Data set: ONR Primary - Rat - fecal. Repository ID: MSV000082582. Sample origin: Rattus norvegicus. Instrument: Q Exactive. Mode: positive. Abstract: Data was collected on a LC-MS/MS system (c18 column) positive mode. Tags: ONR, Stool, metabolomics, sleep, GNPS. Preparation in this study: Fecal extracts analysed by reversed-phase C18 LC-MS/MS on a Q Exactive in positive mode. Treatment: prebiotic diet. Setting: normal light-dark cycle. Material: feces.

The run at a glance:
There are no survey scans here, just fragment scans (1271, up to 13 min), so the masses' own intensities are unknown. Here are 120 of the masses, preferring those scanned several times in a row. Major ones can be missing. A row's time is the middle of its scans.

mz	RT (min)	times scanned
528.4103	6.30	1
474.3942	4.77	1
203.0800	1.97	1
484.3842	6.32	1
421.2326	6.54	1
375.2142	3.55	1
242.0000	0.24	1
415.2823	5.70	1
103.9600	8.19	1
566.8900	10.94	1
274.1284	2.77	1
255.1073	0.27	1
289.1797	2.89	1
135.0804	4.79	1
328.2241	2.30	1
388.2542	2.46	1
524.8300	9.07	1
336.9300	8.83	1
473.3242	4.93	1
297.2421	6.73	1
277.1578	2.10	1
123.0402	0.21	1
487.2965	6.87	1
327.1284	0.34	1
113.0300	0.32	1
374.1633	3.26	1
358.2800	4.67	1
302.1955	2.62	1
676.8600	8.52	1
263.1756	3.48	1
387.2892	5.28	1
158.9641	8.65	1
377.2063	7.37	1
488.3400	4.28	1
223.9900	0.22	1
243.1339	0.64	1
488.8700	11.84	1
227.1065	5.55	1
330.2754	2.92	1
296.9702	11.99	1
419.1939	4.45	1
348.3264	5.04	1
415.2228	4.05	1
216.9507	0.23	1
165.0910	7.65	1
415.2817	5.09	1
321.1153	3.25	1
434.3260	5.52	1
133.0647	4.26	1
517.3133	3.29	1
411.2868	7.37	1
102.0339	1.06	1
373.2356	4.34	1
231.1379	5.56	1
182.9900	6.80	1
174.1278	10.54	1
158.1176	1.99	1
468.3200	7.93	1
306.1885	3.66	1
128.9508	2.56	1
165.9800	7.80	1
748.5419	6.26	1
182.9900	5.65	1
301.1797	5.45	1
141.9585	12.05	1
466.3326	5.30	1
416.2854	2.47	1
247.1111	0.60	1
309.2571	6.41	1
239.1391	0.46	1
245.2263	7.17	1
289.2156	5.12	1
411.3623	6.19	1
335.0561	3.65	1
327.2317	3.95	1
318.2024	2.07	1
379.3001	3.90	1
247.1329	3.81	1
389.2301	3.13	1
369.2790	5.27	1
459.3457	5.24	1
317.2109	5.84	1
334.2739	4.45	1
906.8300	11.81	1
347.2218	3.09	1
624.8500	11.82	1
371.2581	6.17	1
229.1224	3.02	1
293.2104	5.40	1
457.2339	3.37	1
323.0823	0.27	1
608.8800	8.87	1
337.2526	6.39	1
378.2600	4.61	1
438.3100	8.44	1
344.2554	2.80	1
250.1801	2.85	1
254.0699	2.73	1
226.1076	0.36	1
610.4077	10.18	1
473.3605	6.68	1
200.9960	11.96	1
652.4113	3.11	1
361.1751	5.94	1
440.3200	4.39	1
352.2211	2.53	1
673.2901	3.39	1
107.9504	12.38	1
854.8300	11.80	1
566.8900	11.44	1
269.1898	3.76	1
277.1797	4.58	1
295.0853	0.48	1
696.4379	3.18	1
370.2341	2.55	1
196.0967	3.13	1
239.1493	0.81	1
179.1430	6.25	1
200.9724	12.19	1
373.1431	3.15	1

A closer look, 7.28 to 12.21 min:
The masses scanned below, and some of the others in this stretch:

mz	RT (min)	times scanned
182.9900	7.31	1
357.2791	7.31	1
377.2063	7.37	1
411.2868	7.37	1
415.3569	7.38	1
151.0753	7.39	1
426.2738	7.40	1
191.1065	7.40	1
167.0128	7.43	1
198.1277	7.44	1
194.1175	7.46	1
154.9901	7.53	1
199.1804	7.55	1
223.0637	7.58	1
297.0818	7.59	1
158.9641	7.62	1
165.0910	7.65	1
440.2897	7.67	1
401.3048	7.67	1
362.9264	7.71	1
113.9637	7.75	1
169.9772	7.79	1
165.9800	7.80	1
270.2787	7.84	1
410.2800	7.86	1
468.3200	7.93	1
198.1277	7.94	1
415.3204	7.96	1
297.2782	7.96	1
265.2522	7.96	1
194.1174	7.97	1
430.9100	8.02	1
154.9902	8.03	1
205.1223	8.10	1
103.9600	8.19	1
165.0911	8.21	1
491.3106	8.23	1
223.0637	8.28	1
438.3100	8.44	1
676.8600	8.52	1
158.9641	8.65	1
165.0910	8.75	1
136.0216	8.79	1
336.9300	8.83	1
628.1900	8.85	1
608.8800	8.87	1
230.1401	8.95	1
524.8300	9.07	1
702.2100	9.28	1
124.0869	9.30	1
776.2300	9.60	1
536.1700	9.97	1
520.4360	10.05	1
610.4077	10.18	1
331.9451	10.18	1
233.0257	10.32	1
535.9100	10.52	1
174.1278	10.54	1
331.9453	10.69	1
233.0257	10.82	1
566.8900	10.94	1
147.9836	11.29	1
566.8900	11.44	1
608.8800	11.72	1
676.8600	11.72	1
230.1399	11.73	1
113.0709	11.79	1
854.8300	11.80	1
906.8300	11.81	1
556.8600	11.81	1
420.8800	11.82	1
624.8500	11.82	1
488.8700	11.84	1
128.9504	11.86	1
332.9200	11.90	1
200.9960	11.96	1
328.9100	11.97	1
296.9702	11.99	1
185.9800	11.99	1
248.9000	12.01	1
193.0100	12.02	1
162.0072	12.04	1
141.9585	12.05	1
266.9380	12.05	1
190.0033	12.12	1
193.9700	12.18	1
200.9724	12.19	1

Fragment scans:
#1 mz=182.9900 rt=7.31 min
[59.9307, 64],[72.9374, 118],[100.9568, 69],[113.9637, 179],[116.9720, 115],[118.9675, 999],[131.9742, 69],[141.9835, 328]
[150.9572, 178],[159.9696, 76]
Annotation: Reads as inorganic or metal-containing ion. Estimated probability 0.80.

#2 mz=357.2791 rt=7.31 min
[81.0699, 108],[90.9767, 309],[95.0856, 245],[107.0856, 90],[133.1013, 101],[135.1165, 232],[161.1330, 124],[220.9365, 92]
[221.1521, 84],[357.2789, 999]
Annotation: Tentative composition C24H37O2+. Estimated probability 0.83.
Peaks:
357.2789 C24H37O2+ (precursor)
161.1330 C12H17+
135.1165 C10H15+
133.1013 C10H13+
107.0856 C8H11+
95.0856 C7H11+
81.0699 C6H9+

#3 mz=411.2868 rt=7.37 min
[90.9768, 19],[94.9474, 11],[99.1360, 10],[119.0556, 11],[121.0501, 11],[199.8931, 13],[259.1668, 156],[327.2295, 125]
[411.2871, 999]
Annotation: Tentative composition C25H40NaO3+. This scan alone may not settle the call. Estimated probability 0.79.
Peaks:
411.2871 C25H40NaO3+ (precursor)
327.2295 C20H32NaO2+ (loss of C5H8O)
259.1668 C15H24NaO2+

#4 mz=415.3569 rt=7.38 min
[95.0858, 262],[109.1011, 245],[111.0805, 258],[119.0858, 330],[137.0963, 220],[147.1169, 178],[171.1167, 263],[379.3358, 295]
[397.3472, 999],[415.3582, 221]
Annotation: Likely formula C28H46O2 ([M+H]+, ion C28H47O2+). Estimated probability 0.88. Likely class: Steroids and steroid derivatives.
Peaks:
415.3582 C28H47O2+ (precursor)
397.3472 C28H45O+ (loss of H2O)
379.3358 C28H43+ (loss of 2 H2O)
171.1167 C13H15+
147.1169 C11H15+
137.0963 C9H13O+
119.0858 C9H11+
111.0805 C7H11O+
109.1011 C8H13+
95.0858 C7H11+

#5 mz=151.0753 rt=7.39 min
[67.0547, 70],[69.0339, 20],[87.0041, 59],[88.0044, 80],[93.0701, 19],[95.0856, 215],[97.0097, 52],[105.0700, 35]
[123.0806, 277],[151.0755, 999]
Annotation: The ion is C9H11O2+. Estimated probability 1.00.
Peaks:
151.0755 C9H11O2+ (precursor)
123.0806 C8H11O+ (loss of CO)
105.0700 C8H9+ (loss of CH2O2)
95.0856 C7H11+ (loss of C2O2)
93.0701 C7H9+ (loss of C2H2O2)
69.0339 C4H5O+ (loss of C5H6O)
67.0547 C5H7+ (loss of C4H4O2)

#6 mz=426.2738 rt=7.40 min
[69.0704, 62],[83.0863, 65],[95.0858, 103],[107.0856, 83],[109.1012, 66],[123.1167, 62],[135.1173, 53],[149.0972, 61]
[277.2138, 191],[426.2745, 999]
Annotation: Low-mass fragments fit 135.1173 C10H15+, 123.1167 C9H15+, 109.1012 C8H13+, 107.0856 C8H11+, 95.0858 C7H11+, 83.0863 C6H11+, 69.0704 C5H9+. No formula scored well. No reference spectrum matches.

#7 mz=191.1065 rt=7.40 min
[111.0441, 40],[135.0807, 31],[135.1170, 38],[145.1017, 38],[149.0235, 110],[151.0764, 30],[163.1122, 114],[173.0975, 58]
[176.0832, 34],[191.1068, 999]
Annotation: Likely formula C12H14O2 ([M+H]+, ion C12H15O2+). Estimated probability 0.79.
Peaks:
191.1068 C12H15O2+ (precursor)
176.0832 C11H12O2+•
163.1122 C11H15O+ (loss of CO)
151.0764 C9H11O2+ (loss of C3H4)
145.1017 C11H13+ (loss of CH2O2)
135.1170 C10H15+ (loss of C2O2)
135.0807 C9H11O+ (loss of C3H4O)
111.0441 C6H7O2+ (loss of C6H8)

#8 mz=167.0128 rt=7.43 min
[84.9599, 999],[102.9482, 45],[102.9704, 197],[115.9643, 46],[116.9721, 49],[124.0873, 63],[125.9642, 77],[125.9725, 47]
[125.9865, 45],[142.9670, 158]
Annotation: Reads as inorganic or metal-containing ion. Estimated probability 0.80.

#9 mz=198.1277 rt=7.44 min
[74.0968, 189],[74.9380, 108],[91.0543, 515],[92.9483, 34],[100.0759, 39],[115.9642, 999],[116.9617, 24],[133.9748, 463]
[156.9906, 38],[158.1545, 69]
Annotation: The ion is C14H16N+. Some main peaks are unassigned, so the spectrum may be mixed.

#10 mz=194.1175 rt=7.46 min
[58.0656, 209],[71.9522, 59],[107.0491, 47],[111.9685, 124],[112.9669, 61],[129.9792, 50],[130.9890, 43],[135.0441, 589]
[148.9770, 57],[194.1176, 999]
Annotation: Likely formula C11H16NO2 ([M]+, ion C11H16NO2+). Estimated probability 0.74.
Candidates for C11H16NO2 [M]+, with the chance of each:
(4-carboxyphenyl)methyl-trimethylazanium, C[N+](C)(C)Cc1ccc(C(=O)O)cc1 (0.53)
none of these (0.47)
Peaks:
194.1176 C11H16NO2+ (precursor)
135.0441 C8H7O2+ (loss of C3H9N)
107.0491 C7H7O+ (loss of C4H9NO)
58.0656 C3H8N+

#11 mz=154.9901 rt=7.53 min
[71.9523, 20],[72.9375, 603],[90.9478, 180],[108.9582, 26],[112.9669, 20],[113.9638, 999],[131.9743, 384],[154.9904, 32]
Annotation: Reads as inorganic or metal-containing ion. Estimated probability 0.80.

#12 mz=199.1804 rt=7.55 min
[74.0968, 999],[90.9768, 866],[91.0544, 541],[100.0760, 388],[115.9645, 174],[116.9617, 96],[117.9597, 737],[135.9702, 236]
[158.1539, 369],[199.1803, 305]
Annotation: Tentative composition C11H23N2O+. Estimated probability 0.61. Likely class: Organic carbonic acids and derivatives.
Peaks:
199.1803 C11H23N2O+ (precursor)
158.1539 C9H20NO+ (loss of C2H3N)
100.0760 C5H10NO+ (loss of C6H13N)
91.0544 C7H7+
74.0968 C4H12N+

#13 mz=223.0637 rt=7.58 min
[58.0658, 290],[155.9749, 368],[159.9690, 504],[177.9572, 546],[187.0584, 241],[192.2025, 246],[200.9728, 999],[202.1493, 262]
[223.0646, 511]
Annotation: Reads as inorganic or metal-containing ion. This scan alone may not settle the call. Estimated probability 0.78.

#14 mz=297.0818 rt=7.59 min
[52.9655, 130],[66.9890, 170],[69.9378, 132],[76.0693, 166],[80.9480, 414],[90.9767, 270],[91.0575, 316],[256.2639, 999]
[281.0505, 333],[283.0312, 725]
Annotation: Reads as metal adduct ion. This scan alone may not settle the call. Estimated probability 0.75.

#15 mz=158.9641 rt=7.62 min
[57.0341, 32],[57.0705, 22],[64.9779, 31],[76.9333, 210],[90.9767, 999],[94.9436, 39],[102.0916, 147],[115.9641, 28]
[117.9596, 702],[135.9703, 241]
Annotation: Reads as salt cluster ion. Estimated probability 0.80.

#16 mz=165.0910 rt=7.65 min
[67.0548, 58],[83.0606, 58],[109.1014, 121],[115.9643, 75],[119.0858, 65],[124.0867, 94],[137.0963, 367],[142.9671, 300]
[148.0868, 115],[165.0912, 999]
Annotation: Likely formula C10H12O2 ([M+H]+, ion C10H13O2+).

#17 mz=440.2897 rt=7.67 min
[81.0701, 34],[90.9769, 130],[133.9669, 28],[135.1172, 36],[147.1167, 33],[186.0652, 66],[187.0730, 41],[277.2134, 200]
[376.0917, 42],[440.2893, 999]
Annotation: Low-mass fragments fit 147.1167 C11H15+, 135.1172 C10H15+, 81.0701 C6H9+. No formula scored well. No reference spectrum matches.

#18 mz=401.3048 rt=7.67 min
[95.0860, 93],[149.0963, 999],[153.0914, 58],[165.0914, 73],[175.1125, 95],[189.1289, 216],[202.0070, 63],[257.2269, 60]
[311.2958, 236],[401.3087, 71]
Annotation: Likely formula C26H40O3 ([M+H]+, ion C26H41O3+). Estimated probability 0.72.
Peaks:
401.3087 C26H41O3+ (precursor)
257.2269 C19H29+
175.1125 C12H15O+
165.0914 C10H13O2+
153.0914 C9H13O2+
149.0963 C10H13O+
95.0860 C7H11+

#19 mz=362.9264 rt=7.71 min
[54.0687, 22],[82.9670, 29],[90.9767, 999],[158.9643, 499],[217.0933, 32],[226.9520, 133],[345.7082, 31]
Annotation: Reads as salt cluster ion. Estimated probability 0.94.

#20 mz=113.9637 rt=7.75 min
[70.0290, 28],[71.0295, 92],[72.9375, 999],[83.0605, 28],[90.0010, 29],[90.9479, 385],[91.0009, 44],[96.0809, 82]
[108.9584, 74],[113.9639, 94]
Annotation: Probably not a sample metabolite as such: iron adduct ion, FeC2H4NO+. Estimated probability 0.97.

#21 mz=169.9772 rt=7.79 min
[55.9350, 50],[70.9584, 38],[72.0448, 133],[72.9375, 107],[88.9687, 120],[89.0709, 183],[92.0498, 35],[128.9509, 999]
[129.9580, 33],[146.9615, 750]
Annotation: Reads as inorganic or metal-containing ion. Estimated probability 0.80.

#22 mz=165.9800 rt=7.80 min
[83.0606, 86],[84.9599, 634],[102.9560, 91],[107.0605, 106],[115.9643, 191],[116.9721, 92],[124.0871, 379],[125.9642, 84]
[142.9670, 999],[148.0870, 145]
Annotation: Reads as inorganic or metal-containing ion. Estimated probability 0.80.

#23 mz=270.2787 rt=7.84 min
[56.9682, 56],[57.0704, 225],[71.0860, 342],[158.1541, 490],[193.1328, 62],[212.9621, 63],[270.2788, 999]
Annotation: Likely formula C17H35NO ([M+H]+, ion C17H36NO+). Estimated probability 0.97.
Candidates for C17H35NO [M+H]+, with the chance of each:
N,N-bis(2-ethylhexyl)formamide, CCCCC(CC)CN(C=O)CC(CC)CCCC (0.28)
N,N-dioctylformamide, CCCCCCCCN(C=O)CCCCCCCC (0.06)
N-octylnonanamide, CCCCCCCCNC(=O)CCCCCCCC (0.04)
none of these (0.62)
Peaks:
270.2788 C17H36NO+ (precursor)
158.1541 C9H20NO+
71.0860 C5H11+
57.0704 C4H9+

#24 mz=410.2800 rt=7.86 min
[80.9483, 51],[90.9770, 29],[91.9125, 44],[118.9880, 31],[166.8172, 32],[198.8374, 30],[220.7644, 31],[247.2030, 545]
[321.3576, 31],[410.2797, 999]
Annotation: Tentative composition C25H36N3O2+. This scan alone may not settle the call.

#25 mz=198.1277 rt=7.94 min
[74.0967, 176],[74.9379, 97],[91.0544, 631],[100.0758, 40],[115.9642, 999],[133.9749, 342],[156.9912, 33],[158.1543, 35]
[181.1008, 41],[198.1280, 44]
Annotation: The ion is C14H16N+. Some main peaks are unassigned, so the spectrum may be mixed.

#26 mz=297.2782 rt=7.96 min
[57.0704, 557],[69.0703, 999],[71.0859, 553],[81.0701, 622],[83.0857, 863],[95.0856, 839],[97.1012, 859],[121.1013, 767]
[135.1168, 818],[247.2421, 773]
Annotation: Tentatively the lipid FA 18:1 methyl ester (C19H36O2, [M+H]+). Estimated probability 0.64.
Peaks:
247.2421 C18H31+
135.1168 C10H15+
121.1013 C9H13+
97.1012 C7H13+
95.0856 C7H11+
83.0857 C6H11+
81.0701 C6H9+
71.0859 C5H11+
69.0703 C5H9+
57.0704 C4H9+

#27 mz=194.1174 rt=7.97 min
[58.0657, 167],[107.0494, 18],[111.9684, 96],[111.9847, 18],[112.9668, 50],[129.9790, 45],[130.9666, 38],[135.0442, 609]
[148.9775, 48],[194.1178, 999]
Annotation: Likely formula C11H16NO2 ([M]+, ion C11H16NO2+). Estimated probability 0.75.
Candidates for C11H16NO2 [M]+, with the chance of each:
(4-carboxyphenyl)methyl-trimethylazanium, C[N+](C)(C)Cc1ccc(C(=O)O)cc1 (0.53)
none of these (0.47)
Peaks:
194.1178 C11H16NO2+ (precursor)
135.0442 C8H7O2+ (loss of C3H9N)
58.0657 C3H8N+

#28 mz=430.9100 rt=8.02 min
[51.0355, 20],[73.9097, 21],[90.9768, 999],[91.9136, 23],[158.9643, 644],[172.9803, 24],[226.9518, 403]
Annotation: Reads as salt cluster ion. Estimated probability 0.80.

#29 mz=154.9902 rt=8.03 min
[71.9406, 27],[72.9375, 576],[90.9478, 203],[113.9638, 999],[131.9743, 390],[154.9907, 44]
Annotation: Reads as inorganic or metal-containing ion. Estimated probability 0.80.

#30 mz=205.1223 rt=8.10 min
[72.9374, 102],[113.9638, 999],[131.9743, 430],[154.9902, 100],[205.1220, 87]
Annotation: Reads as inorganic or metal-containing ion. Estimated probability 0.80.

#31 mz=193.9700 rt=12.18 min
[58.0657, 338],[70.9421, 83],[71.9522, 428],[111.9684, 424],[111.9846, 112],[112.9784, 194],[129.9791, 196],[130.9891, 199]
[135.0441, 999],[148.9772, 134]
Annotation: Reads as inorganic or metal-containing ion. Estimated probability 0.80.

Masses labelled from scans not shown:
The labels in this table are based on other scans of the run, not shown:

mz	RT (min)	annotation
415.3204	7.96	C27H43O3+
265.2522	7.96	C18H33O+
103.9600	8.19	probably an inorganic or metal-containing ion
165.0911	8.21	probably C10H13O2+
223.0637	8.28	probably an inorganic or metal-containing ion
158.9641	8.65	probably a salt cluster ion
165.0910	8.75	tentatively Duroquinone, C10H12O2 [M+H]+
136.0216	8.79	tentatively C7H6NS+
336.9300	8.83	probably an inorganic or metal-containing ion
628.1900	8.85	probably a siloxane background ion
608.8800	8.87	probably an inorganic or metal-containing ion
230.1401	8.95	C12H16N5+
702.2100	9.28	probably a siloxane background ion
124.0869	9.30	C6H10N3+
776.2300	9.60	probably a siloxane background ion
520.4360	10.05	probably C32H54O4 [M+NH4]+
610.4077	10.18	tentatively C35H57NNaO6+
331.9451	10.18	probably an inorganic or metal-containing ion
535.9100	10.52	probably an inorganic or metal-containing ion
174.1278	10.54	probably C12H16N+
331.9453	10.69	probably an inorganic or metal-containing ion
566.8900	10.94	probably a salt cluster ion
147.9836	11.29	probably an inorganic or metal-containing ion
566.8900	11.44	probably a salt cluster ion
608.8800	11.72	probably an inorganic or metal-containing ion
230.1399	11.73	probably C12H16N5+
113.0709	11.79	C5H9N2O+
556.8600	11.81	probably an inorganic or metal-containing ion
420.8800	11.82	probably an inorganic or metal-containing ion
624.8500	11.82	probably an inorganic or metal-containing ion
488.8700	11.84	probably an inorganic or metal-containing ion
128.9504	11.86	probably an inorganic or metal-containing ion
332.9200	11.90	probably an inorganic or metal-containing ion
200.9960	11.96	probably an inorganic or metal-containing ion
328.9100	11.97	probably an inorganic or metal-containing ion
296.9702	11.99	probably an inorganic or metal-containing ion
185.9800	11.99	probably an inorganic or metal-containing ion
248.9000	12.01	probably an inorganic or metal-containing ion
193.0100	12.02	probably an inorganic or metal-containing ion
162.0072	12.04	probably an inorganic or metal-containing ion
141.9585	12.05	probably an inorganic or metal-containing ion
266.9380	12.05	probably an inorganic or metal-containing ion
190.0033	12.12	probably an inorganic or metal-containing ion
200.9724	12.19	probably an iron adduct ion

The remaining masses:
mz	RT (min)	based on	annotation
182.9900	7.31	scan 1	probably an inorganic or metal-containing ion
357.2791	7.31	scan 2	tentatively C24H37O2+
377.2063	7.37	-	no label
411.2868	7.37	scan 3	tentatively C25H40NaO3+
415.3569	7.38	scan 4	probably C28H46O2 [M+H]+
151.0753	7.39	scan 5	C9H11O2+
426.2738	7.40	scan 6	no label
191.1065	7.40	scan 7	probably C12H14O2 [M+H]+
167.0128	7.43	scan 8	probably an inorganic or metal-containing ion
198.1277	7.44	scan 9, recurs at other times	probably C14H16N+ (the spectrum may be mixed) (perhaps background, or a peak's tail)
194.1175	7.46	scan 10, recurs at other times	probably C11H16NO2 [M]+ (perhaps background, or a peak's tail)
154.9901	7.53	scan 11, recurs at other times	probably an inorganic or metal-containing ion (perhaps background, or a peak's tail)
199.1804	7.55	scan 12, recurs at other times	tentatively C11H23N2O+ (perhaps background, or a peak's tail)
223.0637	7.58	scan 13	probably an inorganic or metal-containing ion
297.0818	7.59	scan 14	probably a metal adduct ion
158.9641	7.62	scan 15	probably a salt cluster ion
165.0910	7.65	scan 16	probably C10H12O2 [M+H]+
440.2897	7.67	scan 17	no label
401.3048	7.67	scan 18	probably C26H40O3 [M+H]+
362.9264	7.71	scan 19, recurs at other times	probably a salt cluster ion (perhaps background, or a peak's tail)
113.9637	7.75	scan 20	probably an iron adduct ion
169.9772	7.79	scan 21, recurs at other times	probably an inorganic or metal-containing ion (perhaps background, or a peak's tail)
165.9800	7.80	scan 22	probably an inorganic or metal-containing ion
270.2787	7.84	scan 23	probably C17H35NO [M+H]+
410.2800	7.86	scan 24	tentatively C25H36N3O2+
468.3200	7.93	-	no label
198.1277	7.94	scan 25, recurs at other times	probably C14H16N+ (the spectrum may be mixed) (perhaps background, or a peak's tail)
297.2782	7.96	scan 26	tentatively FA 18:1 methyl ester, C19H36O2 [M+H]+
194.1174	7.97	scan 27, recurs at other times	probably C11H16NO2 [M]+ (perhaps background, or a peak's tail)
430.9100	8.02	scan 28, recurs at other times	probably a salt cluster ion (perhaps background, or a peak's tail)
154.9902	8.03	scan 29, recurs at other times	probably an inorganic or metal-containing ion (perhaps background, or a peak's tail)
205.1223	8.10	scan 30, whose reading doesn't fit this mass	no label
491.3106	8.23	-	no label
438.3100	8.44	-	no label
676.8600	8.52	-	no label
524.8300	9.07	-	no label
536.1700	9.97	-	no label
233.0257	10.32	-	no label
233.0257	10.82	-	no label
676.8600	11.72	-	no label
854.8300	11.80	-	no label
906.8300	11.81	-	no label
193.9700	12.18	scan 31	probably an inorganic or metal-containing ion